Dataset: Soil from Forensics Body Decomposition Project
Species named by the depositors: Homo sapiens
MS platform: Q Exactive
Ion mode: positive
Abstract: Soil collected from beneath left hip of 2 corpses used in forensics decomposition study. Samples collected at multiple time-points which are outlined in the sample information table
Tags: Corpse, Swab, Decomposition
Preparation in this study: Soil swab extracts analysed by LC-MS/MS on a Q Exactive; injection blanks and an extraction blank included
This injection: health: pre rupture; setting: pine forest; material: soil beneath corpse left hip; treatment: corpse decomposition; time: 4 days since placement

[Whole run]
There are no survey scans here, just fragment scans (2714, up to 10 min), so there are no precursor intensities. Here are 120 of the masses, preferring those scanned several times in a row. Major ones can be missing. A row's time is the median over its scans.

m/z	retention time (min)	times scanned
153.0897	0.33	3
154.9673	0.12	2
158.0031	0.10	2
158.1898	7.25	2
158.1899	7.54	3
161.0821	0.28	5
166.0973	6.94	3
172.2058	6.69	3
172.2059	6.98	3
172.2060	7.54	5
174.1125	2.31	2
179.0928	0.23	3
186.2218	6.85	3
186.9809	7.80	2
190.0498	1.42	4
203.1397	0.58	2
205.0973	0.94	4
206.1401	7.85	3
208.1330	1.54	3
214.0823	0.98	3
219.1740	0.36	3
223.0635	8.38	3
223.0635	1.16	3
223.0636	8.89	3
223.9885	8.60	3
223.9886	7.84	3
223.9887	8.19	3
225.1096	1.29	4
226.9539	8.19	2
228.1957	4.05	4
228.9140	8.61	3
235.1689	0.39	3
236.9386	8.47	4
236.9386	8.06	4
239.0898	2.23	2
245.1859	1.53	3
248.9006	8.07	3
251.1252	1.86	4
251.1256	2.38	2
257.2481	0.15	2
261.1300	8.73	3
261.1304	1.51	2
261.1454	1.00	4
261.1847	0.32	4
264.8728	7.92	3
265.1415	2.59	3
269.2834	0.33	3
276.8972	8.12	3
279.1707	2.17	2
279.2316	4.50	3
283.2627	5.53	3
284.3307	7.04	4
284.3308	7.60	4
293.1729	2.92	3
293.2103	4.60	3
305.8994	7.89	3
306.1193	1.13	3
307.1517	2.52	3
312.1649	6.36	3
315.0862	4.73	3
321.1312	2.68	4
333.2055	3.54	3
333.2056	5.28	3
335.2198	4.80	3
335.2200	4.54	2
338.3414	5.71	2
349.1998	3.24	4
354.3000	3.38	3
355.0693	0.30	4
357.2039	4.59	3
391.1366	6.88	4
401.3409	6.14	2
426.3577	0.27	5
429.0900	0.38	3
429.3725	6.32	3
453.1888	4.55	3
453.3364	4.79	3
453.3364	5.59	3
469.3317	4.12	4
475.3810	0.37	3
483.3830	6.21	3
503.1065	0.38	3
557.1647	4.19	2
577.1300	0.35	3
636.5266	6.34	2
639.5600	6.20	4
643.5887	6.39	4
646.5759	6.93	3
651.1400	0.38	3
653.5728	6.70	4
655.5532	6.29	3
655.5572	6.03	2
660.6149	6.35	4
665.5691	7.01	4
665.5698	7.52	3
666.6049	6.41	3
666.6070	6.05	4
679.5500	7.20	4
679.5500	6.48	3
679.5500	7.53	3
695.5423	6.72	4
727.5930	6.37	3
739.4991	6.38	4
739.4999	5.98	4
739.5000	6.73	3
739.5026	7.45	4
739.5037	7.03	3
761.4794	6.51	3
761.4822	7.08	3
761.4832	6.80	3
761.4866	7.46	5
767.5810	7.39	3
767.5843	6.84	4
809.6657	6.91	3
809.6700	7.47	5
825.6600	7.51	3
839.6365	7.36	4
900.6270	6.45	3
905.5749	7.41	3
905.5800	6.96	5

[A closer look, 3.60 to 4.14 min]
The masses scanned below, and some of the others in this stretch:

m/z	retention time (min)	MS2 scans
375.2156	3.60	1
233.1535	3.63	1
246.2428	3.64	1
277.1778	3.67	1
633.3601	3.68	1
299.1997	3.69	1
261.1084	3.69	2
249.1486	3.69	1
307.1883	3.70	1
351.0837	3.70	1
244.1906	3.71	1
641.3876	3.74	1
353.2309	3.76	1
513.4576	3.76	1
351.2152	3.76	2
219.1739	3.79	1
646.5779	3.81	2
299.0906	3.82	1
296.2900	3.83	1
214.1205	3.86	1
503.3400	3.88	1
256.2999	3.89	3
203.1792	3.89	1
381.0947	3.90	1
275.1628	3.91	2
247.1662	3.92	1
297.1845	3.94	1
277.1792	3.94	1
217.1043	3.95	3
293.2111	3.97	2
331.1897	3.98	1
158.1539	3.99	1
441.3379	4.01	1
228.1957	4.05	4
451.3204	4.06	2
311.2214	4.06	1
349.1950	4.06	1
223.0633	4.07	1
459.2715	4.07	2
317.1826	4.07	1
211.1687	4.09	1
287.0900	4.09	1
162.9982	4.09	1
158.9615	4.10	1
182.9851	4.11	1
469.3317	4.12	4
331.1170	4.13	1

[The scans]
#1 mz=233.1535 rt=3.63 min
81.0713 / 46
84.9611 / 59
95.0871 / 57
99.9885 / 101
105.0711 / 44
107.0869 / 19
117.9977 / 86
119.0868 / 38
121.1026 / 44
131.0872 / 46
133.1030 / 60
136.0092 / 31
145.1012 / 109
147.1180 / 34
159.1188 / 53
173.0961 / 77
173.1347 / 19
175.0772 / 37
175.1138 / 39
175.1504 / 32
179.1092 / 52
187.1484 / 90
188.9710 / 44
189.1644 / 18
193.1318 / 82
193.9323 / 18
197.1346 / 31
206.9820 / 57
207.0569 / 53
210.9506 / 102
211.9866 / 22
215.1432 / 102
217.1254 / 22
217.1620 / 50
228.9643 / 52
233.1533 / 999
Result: Tentative composition C15H21O2+.

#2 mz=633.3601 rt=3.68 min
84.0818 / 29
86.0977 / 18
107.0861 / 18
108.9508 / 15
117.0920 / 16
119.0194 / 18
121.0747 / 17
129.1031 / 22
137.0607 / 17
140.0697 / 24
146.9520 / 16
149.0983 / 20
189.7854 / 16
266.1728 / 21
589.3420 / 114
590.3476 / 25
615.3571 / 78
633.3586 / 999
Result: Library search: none. Formula: undetermined. Low-mass fragments fit 129.1031 C6H13N2O+, 107.0861 C8H11+.

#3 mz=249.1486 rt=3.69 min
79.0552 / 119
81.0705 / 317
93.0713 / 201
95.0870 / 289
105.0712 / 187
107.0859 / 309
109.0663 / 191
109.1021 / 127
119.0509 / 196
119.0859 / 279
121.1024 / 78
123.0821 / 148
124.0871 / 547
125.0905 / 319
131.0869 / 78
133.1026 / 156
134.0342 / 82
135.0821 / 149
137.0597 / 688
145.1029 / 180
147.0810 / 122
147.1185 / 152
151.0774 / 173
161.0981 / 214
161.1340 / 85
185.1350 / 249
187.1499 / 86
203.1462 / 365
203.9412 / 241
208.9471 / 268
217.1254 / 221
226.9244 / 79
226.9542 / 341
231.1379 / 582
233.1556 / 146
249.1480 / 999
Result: Ion formula C15H21O3+; adduct and structure open. This scan alone may not settle the call.

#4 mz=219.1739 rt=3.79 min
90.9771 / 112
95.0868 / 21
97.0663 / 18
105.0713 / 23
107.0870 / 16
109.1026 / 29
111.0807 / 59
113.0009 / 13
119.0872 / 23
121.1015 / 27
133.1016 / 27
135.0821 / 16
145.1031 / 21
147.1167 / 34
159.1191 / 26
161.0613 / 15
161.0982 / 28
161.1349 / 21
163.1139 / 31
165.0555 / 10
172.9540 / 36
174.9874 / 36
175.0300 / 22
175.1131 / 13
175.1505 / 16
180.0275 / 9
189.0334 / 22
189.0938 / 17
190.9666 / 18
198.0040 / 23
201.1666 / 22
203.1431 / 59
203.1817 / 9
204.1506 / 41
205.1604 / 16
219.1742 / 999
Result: Ion formula C15H23O+; adduct and structure open.

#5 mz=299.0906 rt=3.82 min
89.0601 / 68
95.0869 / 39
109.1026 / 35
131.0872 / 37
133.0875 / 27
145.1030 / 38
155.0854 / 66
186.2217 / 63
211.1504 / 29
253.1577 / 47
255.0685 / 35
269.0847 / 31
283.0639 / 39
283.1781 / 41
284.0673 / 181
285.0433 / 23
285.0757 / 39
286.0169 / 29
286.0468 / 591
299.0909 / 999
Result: Ion formula C17H15O5+; adduct and structure open.

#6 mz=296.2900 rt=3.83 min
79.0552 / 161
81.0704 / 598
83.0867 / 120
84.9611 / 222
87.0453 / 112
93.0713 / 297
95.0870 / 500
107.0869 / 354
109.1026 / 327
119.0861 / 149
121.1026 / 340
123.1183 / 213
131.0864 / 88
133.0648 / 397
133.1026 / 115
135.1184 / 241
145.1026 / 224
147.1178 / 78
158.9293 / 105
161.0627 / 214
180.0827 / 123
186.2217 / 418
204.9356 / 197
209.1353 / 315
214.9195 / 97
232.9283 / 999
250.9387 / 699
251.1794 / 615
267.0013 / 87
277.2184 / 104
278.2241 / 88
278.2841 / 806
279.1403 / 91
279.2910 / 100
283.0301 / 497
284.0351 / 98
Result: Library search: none. Formula: undetermined. Low-mass fragments fit 81.0704 C6H9+.

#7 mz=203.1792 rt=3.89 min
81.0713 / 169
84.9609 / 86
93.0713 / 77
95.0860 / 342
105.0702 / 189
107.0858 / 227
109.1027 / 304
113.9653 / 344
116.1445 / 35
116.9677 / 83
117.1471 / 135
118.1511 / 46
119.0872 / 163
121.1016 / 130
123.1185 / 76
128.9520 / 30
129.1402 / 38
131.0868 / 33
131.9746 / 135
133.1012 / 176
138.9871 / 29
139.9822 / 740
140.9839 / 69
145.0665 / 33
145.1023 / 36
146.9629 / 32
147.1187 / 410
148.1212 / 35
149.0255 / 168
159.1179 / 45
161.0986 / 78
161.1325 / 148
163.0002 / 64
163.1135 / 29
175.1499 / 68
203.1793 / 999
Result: Tentative composition C15H23+. This spectrum alone may not be enough to confirm it.

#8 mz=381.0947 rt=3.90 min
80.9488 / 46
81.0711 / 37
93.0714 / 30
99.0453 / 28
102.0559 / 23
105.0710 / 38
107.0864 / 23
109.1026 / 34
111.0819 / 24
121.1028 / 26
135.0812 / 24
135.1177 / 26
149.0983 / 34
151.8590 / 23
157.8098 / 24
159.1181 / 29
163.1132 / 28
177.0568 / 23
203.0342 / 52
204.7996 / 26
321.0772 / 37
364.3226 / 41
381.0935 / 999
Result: Tentative composition C19H18NaO7+.

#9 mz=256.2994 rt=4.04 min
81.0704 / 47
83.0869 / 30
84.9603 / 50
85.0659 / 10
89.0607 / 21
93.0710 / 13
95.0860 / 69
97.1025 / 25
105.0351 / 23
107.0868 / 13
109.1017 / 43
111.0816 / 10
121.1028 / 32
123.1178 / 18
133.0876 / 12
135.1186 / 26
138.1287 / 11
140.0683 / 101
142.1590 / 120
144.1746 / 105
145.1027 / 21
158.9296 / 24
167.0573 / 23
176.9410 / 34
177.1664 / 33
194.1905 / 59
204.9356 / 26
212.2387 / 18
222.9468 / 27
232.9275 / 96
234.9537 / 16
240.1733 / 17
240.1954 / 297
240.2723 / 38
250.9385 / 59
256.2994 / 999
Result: Ion formula C17H38N+; adduct and structure open. This scan alone may not settle the call.

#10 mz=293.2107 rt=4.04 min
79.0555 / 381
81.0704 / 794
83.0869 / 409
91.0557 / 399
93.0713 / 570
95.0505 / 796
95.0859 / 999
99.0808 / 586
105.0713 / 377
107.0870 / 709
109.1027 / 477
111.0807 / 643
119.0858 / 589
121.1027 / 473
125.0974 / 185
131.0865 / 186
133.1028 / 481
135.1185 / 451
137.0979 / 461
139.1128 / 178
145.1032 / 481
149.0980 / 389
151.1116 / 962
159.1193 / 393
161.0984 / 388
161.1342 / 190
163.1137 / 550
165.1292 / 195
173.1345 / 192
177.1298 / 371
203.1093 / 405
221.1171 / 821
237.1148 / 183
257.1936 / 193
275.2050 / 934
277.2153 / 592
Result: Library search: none. Formula: undetermined. Low-mass fragments fit 119.0858 C9H11+, 111.0807 C7H11O+, 99.0808 C6H11O+, 95.0859 C7H11+, 81.0704 C6H9+.

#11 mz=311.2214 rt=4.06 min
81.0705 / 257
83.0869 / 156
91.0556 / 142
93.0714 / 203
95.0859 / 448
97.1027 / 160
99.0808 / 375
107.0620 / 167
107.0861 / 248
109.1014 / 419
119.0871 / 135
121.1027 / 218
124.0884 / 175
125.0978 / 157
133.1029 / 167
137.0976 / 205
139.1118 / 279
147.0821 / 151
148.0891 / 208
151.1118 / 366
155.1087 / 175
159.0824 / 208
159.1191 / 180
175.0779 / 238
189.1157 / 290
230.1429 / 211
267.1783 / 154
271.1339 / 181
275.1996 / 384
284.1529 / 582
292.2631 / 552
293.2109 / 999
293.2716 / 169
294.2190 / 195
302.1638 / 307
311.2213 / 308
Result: Ion formula C18H31O4+; adduct and structure open.

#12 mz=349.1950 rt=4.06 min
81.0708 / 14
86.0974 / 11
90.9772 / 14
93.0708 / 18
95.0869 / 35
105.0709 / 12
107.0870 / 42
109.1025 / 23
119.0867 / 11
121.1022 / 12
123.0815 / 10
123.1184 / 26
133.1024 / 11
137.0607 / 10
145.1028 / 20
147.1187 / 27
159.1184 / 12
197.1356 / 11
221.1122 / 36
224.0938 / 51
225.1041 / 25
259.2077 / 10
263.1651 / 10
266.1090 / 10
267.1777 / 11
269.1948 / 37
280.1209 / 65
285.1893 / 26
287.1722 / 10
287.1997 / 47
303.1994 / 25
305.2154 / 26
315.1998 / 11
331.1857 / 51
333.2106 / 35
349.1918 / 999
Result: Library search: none. Formula: undetermined. Precursor loses H2O to 331.1857.

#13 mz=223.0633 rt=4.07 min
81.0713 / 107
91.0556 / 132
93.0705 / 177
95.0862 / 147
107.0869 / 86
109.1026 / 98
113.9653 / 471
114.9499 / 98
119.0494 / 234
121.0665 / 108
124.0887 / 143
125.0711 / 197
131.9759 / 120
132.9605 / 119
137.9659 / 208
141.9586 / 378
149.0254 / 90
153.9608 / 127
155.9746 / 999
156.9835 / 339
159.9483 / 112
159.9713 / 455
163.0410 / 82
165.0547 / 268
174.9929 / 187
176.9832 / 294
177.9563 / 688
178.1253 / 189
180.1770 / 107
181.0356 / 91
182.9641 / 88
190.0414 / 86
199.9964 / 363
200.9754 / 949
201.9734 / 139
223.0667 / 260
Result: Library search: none. Formula: undetermined. Low-mass fragments fit 95.0862 C7H11+, 93.0705 C7H9+.

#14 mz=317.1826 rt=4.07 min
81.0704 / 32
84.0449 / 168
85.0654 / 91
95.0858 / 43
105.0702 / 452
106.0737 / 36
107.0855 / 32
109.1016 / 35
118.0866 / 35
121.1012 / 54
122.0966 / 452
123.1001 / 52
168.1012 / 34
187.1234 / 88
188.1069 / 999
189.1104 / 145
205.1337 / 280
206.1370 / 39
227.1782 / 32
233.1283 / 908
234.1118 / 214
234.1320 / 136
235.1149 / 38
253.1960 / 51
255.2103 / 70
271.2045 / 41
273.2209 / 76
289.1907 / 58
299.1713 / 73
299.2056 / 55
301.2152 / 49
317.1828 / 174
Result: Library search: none. Tentative formulas, best first: C13H25N4O5+ 0.37. Low-mass fragments fit 122.0966 C8H12N+, 105.0702 C8H9+, 85.0654 C5H9O+, 84.0449 C4H6NO+. Commonly read as 84.0449 (glutamate or glutamine fragment), though other structures fit.

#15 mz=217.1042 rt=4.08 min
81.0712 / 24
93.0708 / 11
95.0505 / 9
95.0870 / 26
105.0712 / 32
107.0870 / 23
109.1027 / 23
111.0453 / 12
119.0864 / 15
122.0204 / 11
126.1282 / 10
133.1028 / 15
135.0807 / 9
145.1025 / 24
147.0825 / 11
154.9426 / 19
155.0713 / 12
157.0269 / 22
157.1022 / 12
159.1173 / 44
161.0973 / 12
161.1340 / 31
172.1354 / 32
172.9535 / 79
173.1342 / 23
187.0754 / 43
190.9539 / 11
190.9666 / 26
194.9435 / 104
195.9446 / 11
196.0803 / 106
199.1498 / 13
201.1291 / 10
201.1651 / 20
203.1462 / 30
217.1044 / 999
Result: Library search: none. Formula: undetermined. Low-mass fragments fit 159.1173 C12H15+.

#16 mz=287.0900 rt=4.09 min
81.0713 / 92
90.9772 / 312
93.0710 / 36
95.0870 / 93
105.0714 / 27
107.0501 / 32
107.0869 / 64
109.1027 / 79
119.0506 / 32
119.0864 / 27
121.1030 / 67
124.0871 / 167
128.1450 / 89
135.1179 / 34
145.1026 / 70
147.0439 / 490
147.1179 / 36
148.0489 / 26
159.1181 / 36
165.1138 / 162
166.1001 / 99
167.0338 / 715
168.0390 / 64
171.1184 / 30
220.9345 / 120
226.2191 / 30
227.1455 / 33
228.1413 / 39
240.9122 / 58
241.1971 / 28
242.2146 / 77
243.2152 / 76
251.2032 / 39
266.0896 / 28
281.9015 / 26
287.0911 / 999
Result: Tentative composition C16H15O5+.

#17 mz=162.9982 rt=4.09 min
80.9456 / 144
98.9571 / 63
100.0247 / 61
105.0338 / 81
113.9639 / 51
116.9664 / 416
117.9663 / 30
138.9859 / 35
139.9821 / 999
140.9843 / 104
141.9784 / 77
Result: Likely inorganic or metal-containing ion. Confidence 0.80.

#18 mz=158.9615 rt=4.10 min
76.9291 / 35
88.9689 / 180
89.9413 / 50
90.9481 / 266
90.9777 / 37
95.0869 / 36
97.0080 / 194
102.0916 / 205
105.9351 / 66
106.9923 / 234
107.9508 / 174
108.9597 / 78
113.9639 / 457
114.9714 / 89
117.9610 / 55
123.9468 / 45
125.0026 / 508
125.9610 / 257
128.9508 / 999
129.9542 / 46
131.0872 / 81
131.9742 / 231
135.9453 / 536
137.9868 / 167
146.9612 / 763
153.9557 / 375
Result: Likely salt cluster ion. Confidence 0.80.

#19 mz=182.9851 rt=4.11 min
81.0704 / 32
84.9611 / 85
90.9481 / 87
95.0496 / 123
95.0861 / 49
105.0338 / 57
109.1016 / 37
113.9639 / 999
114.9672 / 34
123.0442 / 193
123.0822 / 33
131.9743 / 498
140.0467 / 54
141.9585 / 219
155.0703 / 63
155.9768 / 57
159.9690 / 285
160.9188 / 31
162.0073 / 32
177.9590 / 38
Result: Likely inorganic or metal-containing ion. Confidence 0.80.

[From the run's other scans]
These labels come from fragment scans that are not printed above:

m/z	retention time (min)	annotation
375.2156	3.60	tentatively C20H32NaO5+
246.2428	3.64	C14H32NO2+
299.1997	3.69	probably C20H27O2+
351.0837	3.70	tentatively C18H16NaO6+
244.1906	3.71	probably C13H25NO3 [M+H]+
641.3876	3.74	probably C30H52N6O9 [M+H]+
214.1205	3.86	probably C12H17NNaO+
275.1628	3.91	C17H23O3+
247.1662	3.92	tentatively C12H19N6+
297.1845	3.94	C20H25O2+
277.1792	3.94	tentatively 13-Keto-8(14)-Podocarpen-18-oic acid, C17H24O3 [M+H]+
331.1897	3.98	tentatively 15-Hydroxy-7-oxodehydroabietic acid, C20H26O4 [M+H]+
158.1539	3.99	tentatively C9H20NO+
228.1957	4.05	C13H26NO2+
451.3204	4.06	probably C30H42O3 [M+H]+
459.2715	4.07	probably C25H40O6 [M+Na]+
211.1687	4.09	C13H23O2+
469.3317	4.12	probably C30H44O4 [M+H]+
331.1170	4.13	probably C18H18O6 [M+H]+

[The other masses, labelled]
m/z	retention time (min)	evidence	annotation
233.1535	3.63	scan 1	tentatively C15H21O2+
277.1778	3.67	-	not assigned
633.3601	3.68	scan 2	not assigned
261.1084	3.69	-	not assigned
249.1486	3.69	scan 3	probably C15H21O3+
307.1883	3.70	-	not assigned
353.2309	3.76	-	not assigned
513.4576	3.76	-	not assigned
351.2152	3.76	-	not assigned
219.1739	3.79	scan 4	probably C15H23O+
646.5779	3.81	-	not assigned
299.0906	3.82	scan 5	probably C17H15O5+
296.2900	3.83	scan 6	not assigned
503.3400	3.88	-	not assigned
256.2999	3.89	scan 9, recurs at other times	probably C17H38N+ (perhaps background, or a peak's tail)
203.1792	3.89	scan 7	tentatively C15H23+
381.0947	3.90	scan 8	tentatively C19H18NaO7+
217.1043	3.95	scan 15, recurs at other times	not assigned (perhaps background, or a peak's tail)
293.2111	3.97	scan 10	not assigned
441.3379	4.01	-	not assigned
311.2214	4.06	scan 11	probably C18H31O4+
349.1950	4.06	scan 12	not assigned
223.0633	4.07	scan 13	not assigned
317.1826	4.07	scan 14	not assigned
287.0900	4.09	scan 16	tentatively C16H15O5+
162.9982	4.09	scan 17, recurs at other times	probably an inorganic or metal-containing ion (perhaps background, or a peak's tail)
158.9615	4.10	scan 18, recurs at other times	probably a salt cluster ion (perhaps background, or a peak's tail)
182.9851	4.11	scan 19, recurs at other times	probably an inorganic or metal-containing ion (perhaps background, or a peak's tail)